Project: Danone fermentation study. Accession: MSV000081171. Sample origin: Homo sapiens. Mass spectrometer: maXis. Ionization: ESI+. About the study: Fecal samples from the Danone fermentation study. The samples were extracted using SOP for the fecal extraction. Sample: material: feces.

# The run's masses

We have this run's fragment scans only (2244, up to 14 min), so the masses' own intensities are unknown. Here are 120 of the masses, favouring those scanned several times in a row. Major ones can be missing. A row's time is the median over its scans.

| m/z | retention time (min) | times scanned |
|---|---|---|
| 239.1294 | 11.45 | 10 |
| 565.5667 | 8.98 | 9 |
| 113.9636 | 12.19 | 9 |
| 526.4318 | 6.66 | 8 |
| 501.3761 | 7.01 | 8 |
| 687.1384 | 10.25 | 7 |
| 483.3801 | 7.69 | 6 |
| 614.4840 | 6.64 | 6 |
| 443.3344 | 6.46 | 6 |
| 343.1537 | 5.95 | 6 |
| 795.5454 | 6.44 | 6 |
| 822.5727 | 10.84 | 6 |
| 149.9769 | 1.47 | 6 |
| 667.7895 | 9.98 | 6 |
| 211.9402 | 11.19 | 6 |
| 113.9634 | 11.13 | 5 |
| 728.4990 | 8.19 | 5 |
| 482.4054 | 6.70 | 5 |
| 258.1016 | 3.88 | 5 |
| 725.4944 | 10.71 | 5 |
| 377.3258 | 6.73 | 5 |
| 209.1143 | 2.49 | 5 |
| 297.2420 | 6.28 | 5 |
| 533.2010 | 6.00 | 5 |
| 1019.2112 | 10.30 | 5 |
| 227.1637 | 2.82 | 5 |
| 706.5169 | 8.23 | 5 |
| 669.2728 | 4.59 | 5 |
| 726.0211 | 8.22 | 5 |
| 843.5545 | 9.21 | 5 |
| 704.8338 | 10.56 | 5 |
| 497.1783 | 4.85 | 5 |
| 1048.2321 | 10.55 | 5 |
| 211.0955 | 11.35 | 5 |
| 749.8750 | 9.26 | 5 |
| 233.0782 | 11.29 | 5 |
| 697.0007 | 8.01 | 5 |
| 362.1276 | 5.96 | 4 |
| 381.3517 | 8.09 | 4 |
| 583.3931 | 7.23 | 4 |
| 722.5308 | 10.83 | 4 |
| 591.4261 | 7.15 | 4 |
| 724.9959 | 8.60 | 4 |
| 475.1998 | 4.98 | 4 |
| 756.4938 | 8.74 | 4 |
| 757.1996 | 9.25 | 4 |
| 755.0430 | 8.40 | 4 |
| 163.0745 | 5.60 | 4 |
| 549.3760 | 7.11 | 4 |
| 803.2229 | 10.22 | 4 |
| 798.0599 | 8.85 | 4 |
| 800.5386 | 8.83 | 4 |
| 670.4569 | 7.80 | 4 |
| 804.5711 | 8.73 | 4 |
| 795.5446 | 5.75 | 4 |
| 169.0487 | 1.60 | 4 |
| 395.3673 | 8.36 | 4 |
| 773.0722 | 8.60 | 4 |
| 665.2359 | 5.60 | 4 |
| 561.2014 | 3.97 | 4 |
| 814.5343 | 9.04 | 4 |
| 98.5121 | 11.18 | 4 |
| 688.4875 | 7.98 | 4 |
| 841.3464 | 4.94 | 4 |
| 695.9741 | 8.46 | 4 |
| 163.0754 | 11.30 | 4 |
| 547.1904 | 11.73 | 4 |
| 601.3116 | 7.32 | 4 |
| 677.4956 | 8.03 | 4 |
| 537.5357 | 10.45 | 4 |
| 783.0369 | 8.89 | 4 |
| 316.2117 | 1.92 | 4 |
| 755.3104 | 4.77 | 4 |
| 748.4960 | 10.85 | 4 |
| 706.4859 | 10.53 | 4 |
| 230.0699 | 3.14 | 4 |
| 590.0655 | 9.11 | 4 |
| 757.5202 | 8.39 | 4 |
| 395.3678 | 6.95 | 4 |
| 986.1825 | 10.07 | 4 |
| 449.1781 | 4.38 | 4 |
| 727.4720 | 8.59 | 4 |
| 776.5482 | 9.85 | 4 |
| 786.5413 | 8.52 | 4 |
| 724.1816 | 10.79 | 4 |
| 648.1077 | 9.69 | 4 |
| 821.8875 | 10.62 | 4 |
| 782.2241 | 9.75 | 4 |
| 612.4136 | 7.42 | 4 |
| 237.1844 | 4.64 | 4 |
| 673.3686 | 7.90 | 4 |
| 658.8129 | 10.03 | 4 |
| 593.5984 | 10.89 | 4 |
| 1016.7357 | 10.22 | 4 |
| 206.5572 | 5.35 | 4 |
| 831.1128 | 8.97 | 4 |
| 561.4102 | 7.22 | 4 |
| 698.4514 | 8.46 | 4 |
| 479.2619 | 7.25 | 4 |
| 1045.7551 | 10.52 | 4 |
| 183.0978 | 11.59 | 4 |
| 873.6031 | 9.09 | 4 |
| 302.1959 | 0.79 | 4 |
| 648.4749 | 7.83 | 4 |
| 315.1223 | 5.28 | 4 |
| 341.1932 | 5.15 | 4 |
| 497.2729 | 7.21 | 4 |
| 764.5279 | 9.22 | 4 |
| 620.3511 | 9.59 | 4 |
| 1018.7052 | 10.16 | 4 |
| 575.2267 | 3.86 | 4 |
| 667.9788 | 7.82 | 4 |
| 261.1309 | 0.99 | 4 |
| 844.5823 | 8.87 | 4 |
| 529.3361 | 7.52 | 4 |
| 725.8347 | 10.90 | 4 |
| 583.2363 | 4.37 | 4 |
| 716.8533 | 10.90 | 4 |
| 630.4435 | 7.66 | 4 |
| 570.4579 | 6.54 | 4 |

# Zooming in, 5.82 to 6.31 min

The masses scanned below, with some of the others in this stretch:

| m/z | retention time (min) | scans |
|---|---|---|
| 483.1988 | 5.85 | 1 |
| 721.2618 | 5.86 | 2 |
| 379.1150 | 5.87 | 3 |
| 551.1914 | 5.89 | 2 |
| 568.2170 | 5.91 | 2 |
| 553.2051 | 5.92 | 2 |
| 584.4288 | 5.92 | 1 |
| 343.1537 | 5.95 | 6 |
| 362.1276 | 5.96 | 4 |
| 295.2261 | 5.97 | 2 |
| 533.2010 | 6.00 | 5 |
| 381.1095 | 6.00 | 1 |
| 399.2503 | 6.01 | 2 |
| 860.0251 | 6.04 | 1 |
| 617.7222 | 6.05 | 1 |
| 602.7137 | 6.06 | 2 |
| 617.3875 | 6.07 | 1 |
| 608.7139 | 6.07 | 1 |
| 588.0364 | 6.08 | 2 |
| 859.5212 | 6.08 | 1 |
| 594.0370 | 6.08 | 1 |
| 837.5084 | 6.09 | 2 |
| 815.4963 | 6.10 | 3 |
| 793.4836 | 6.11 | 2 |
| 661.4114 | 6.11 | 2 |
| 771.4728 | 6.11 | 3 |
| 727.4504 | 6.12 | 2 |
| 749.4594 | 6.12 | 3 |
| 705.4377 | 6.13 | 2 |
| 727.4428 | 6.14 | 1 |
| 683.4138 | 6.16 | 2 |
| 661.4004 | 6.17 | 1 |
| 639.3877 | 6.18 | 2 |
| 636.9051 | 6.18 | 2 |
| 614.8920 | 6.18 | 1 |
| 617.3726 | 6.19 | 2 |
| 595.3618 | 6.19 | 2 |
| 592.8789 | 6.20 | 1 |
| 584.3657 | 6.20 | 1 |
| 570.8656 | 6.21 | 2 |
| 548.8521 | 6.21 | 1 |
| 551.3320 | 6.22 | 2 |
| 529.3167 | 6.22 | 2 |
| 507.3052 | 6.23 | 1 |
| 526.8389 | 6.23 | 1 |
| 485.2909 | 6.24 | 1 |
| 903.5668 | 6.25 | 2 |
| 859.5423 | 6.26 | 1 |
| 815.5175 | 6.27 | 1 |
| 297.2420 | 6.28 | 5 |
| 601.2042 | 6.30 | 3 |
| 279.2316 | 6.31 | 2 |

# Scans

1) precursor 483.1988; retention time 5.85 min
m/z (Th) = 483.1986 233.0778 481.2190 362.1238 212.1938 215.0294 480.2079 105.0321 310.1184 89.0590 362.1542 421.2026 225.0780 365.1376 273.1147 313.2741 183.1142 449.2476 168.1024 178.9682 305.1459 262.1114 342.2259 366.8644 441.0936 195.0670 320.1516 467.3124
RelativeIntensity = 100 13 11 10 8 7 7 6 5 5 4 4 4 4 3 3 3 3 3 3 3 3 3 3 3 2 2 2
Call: Fragments with one fitting formula: 168.1024 C9H14NO2+, 89.0590 C4H9O2+. Possible markers: 89.0590 (polyethylene glycol unit). No formula scored well. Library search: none.

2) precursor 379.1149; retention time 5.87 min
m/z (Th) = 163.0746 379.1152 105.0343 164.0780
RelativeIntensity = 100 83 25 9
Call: Ion formula probably C20H20NaO6+. A better scan would help confirm this.
Annotated peaks: 379.1152 = precursor | 163.0746 = C10H11O2+ | 105.0343 = C7H5O+

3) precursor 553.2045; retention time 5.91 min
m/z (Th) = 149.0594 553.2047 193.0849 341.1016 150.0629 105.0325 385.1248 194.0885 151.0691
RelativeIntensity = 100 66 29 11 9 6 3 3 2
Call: Tentatively bis[2-(2-benzoyloxyethoxy)ethyl] hexanedioate, O=C(CCCCC(=O)OCCOCCOC(=O)c1ccccc1)OCCOCCOC(=O)c1ccccc1 (C28H34O10, [M+Na]+).
Structure candidates for C28H34O10 [M+Na]+, most likely first: bis[2-(2-benzoyloxyethoxy)ethyl] hexanedioate, O=C(CCCCC(=O)OCCOCCOC(=O)c1ccccc1)OCCOCCOC(=O)c1ccccc1: 0.53 | something else: 0.47
Annotated peaks: 553.2047 = precursor | 341.1016 = C19H17O6+ | 193.0849 = C11H13O3+ | 149.0594 = C9H9O2+ | 105.0325 = C7H5O+

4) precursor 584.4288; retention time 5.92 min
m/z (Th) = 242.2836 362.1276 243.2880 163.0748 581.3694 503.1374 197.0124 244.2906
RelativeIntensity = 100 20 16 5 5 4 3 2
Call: Tentative formulas, best first: C36H58NO5+ 0.18. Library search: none.

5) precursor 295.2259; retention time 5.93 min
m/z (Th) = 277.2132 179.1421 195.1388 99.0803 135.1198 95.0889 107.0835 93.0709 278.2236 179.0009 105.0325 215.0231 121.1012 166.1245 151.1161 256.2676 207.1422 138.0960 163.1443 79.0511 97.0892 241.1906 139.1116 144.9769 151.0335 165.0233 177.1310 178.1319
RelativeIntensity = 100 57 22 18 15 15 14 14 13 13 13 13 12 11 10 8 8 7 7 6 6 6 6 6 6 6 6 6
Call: Composition C18H31O3+; not identified further.

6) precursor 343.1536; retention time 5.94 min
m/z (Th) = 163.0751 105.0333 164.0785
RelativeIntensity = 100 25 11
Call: [M+H]+ of C20H22O5; probably Di(propylene glycol) dibenzoate, CC(COCC(C)OC(=O)c1ccccc1)OC(=O)c1ccccc1 or a near isomer. Class: Benzene and substituted derivatives.
Structure candidates for C20H22O5 [M+H]+, most likely first: Di(propylene glycol) dibenzoate, CC(COCC(C)OC(=O)c1ccccc1)OC(=O)c1ccccc1: 0.34 | 2-(2-benzoyloxypropoxy)propyl benzoate, CC(COC(=O)c1ccccc1)OCC(C)OC(=O)c1ccccc1: 0.11 | 3-(3-benzoyloxypropoxy)propyl benzoate, O=C(OCCCOCCCOC(=O)c1ccccc1)c1ccccc1: 0.10 | 2-(1-benzoyloxypropan-2-yloxy)propyl benzoate, CC(COC(=O)c1ccccc1)OC(C)COC(=O)c1ccccc1: 0.09 | something else: 0.36
Annotated peaks: 163.0751 = C10H11O2+ | 105.0333 = C7H5O+

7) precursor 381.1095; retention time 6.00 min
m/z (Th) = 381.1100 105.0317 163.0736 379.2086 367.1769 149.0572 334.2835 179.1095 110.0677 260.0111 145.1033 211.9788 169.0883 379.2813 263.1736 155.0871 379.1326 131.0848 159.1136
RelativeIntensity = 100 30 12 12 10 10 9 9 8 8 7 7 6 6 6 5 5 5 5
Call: Elutes with scan 6, and the two masses fit one molecule, C20H22O5, as [M+H]+ there and [M+K]+ here. So this ion is probably C20H22KO5+.

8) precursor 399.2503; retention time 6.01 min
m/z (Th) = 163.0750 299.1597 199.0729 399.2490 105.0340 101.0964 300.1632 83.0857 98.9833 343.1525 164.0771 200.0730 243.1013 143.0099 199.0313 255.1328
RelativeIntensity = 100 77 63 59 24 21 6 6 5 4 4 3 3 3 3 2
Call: [M+H]+ of C18H39O7P, probably Tri(butoxyethyl)phosphate, CCCCOCCOP(=O)(OCCOCCCC)OCCOCCCC. Class: Organic phosphoric acids and derivatives.
Structure candidates for C18H39O7P [M+H]+, most likely first: Tri(butoxyethyl)phosphate, CCCCOCCOP(=O)(OCCOCCCC)OCCOCCCC: 0.80 | tris[1-(2-methylpropoxy)ethyl] phosphate, CC(C)COC(C)OP(=O)(OC(C)OCC(C)C)OC(C)OCC(C)C: 0.04 | tris[2-(2-methylpropoxy)ethyl] phosphate, CC(C)COCCOP(=O)(OCCOCC(C)C)OCCOCC(C)C: 0.04 | something else: 0.12
Annotated peaks: 399.2490 = precursor | 299.1597 = C12H28O6P+ | 199.0729 = C6H16O5P+ | 163.0750 = C10H11O2+ | 105.0340 = C7H5O+ | 101.0964 = C6H13O+ | 98.9833 = H4O4P+ | 83.0857 = C6H11+

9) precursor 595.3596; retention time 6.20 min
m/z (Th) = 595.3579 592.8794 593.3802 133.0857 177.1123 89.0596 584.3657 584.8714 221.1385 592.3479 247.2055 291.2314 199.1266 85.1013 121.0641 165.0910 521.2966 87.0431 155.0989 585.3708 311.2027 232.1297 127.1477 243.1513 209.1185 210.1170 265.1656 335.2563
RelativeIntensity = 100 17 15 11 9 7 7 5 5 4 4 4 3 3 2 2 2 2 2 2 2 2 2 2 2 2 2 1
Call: Fragments with one fitting formula: 127.1477 C9H19+, 89.0596 C4H9O2+, 87.0431 C4H7O2+, 85.1013 C6H13+. Possible markers: 89.0596 (polyethylene glycol unit). No formula scored well. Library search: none.

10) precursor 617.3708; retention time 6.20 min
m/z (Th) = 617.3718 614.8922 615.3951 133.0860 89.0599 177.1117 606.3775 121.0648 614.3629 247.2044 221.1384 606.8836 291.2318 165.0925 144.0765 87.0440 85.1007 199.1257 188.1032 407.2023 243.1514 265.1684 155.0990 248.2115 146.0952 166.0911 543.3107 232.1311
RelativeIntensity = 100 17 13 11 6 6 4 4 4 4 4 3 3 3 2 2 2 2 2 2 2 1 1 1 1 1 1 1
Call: Fragments with one fitting formula: 144.0765 C5H10N3O2+, 133.0860 C6H13O3+, 121.0648 C8H9O+, 89.0599 C4H9O2+, 87.0440 C4H7O2+, 85.1007 C6H13+. Possible markers: 133.0860 (polyethylene glycol unit), 89.0599 (polyethylene glycol unit). No formula scored well. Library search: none.

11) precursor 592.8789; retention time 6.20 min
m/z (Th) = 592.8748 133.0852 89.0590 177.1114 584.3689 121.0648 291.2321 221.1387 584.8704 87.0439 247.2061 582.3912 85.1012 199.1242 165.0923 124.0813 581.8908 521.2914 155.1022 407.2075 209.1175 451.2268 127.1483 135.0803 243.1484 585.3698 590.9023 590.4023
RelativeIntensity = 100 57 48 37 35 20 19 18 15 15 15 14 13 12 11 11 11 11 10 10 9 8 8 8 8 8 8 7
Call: Fragments with one fitting formula: 135.0803 C9H11O+, 127.1483 C9H19+, 121.0648 C8H9O+, 89.0590 C4H9O2+, 87.0439 C4H7O2+, 85.1012 C6H13+. Possible markers: 89.0590 (polyethylene glycol unit). No formula scored well. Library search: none.

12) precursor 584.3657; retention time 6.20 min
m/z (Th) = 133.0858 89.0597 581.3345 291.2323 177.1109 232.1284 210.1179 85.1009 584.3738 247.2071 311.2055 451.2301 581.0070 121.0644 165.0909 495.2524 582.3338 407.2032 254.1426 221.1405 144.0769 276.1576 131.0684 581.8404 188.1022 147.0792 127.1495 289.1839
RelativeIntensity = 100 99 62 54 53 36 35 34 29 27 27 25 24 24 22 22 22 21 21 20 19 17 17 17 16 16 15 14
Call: Fragments with one fitting formula: 89.0597 C4H9O2+, 85.1009 C6H13+. Possible markers: 89.0597 (polyethylene glycol unit). No formula scored well. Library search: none.

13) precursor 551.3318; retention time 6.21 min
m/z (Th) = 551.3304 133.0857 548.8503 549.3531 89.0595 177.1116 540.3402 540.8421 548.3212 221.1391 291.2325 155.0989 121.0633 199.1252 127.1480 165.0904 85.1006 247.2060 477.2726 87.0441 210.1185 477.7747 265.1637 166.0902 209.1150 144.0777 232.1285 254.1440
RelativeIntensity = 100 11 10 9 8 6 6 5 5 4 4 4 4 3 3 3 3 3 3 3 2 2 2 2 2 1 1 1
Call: Fragments with one fitting formula: 127.1480 C9H19+, 89.0595 C4H9O2+, 87.0441 C4H7O2+, 85.1006 C6H13+. Possible markers: 89.0595 (polyethylene glycol unit). No formula scored well. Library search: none.

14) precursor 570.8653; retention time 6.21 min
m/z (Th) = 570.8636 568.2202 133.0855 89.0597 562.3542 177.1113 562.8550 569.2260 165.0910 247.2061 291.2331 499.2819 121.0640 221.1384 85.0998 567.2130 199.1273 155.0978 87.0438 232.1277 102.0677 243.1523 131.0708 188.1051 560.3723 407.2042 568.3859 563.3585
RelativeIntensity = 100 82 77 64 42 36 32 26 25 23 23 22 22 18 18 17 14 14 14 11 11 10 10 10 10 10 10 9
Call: Fragments with one fitting formula: 131.0708 C6H11O3+, 89.0597 C4H9O2+, 87.0438 C4H7O2+. Possible markers: 89.0597 (polyethylene glycol unit). No formula scored well. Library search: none.

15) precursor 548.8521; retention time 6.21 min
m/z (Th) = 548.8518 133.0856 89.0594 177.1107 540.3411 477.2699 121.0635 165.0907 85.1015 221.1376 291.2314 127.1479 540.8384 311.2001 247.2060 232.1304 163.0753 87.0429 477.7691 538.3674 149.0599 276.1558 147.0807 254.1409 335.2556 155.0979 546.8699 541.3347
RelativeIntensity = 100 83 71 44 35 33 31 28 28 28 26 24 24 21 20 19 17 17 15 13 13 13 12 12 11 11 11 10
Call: Fragments with one fitting formula: 127.1479 C9H19+, 89.0594 C4H9O2+, 85.1015 C6H13+. Possible markers: 89.0594 (polyethylene glycol unit). No formula scored well. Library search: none.

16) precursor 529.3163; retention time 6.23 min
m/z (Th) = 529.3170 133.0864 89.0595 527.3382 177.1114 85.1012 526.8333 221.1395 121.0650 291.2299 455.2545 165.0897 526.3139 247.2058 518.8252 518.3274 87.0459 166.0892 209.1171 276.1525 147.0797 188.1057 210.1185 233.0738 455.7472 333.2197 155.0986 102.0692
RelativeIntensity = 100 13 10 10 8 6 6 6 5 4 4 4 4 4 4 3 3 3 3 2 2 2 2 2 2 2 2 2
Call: Ion formula probably C31H45O7+. A better scan would help confirm this.

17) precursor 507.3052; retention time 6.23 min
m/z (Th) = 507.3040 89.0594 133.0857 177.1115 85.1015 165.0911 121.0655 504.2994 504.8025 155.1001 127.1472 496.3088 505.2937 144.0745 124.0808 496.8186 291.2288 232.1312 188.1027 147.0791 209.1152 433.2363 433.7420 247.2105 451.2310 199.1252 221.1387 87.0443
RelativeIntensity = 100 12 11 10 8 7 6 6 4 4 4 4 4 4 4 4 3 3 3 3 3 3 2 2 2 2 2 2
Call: Fragments with one fitting formula: 127.1472 C9H19+, 121.0655 C8H9O+, 89.0594 C4H9O2+, 87.0443 C4H7O2+, 85.1015 C6H13+. Possible markers: 89.0594 (polyethylene glycol unit). No formula scored well. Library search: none.

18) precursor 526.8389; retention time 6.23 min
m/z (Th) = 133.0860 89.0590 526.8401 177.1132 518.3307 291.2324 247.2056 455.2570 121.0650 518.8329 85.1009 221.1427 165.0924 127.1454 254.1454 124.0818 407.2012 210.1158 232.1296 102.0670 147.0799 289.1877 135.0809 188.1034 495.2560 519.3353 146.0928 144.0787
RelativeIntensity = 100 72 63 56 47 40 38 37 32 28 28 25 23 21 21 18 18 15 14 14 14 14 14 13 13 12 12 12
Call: Fragments with one fitting formula: 135.0809 C9H11O+, 133.0860 C6H13O3+, 121.0650 C8H9O+, 89.0590 C4H9O2+, 85.1009 C6H13+. Possible markers: 133.0860 (polyethylene glycol unit), 89.0590 (polyethylene glycol unit). No formula scored well. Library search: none.

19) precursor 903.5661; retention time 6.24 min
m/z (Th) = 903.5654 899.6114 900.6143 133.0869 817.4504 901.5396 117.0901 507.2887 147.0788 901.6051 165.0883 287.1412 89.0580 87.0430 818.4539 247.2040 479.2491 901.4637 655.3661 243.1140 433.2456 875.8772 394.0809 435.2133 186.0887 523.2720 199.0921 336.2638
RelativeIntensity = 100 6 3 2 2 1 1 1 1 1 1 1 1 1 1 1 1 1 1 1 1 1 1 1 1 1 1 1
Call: Ion formula probably C45H84NaO16+. Another ion of the same compound would help confirm this.

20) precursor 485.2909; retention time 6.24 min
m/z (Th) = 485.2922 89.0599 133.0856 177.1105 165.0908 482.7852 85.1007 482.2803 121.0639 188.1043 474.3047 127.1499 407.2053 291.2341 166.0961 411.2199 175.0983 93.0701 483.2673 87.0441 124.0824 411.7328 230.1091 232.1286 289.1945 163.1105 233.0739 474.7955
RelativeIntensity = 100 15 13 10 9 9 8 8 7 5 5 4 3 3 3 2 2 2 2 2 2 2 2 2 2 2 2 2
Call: Fragments with one fitting formula: 93.0701 C7H9+, 89.0599 C4H9O2+, 87.0441 C4H7O2+, 85.1007 C6H13+. Possible markers: 89.0599 (polyethylene glycol unit). No formula scored well. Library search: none.

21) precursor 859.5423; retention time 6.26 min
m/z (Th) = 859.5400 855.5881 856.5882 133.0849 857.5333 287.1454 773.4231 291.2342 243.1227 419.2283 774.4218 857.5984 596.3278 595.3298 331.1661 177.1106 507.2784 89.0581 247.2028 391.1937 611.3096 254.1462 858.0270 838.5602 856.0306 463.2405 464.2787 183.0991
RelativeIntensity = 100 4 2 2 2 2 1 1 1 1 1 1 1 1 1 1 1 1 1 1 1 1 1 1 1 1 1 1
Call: Ion formula probably C43H80NaO15+. A better scan would help confirm this.

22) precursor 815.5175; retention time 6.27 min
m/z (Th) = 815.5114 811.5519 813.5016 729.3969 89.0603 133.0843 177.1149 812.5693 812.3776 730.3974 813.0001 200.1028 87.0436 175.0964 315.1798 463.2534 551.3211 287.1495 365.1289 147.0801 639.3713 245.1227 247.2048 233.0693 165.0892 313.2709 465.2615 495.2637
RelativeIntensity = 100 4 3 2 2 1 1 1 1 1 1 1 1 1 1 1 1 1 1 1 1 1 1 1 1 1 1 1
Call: Ion formula probably C41H76NaO14+. Another ion of the same compound would help confirm this.

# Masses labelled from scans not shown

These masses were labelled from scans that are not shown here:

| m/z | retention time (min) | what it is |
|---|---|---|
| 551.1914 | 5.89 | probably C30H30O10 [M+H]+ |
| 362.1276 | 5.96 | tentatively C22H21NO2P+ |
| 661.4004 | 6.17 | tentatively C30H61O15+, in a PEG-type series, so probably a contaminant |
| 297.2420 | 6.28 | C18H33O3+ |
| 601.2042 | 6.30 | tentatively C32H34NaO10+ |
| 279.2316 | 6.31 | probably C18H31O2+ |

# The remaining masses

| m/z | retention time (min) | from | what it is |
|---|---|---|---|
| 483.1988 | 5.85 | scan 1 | unknown |
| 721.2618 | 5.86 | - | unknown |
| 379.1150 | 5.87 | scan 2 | tentatively C20H20NaO6+ |
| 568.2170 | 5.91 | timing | probably [M+NH4]+ of the molecule that gives 551.1914 (C30H30O10) |
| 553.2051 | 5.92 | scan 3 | tentatively bis[2-(2-benzoyloxyethoxy)ethyl] hexanedioate, C28H34O10 [M+Na]+, usually a lab contaminant |
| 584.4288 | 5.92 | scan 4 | unknown |
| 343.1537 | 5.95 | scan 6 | likely Di(propylene glycol) dibenzoate or an isomer, C20H22O5 [M+H]+, usually a lab contaminant |
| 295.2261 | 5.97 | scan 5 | probably C18H31O3+ |
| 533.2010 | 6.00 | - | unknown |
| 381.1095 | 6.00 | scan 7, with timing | probably [M+K]+ of the molecule that gives 343.1537 (likely Di(propylene glycol) dibenzoate or an isomer), usually a lab contaminant |
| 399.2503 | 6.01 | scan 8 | likely Tri(butoxyethyl)phosphate, C18H39O7P [M+H]+, usually a lab contaminant |
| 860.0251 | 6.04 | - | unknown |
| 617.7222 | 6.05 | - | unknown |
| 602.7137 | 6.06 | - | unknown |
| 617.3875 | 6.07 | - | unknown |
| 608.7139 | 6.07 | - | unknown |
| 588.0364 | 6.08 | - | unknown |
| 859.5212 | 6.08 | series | probably an ethoxylated polymer, in a series with steps of C2H4O |
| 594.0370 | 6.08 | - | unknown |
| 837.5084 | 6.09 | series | probably an ethoxylated polymer, in a series with steps of C2H4O |
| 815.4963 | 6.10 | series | probably an ethoxylated polymer, in a series with steps of C2H4O |
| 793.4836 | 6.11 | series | probably an ethoxylated polymer, in a series with steps of C2H4O |
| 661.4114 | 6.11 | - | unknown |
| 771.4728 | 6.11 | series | probably an ethoxylated polymer, in a series with steps of C2H4O |
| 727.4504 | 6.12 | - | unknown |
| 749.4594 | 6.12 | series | probably an ethoxylated polymer, in a series with steps of C2H4O |
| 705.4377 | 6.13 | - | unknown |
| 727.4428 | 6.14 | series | probably an ethoxylated polymer, in a series with steps of C2H4O |
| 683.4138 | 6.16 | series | probably an ethoxylated polymer, in a series with steps of C2H4O |
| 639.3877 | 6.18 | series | probably an ethoxylated polymer, in a series with steps of C2H4O |
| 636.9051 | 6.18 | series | probably an ethoxylated polymer, in a series with steps of C2H4O |
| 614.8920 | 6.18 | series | probably an ethoxylated polymer, in a series with steps of C2H4O |
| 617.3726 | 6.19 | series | probably an ethoxylated polymer, in a series with steps of C2H4O |
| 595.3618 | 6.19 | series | probably an ethoxylated polymer, in a series with steps of C2H4O |
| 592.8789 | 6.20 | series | probably an ethoxylated polymer, in a series with steps of C2H4O |
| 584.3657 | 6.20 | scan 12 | unknown |
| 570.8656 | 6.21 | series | probably an ethoxylated polymer, in a series with steps of C2H4O |
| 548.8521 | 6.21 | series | probably an ethoxylated polymer, in a series with steps of C2H4O |
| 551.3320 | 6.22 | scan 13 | unknown |
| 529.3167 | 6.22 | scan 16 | tentatively C31H45O7+ |
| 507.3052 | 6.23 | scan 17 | unknown |
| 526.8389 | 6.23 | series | probably an ethoxylated polymer, in a series with steps of C2H4O |
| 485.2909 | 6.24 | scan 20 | unknown |
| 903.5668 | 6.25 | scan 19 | tentatively C45H84NaO16+ |
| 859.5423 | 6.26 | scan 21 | tentatively C43H80NaO15+ |
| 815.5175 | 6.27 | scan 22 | tentatively C41H76NaO14+ |

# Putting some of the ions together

- At 5.89 min, 2 masses probably come from one molecule, C30H30O10: 551.1914 [M+H]+ and 568.2170 [M+NH4]+.
- At 5.95 min, 2 masses probably come from one molecule, likely Di(propylene glycol) dibenzoate or an isomer (C20H22O5), usually a lab contaminant: 343.1537 [M+H]+ and 381.1095 [M+K]+.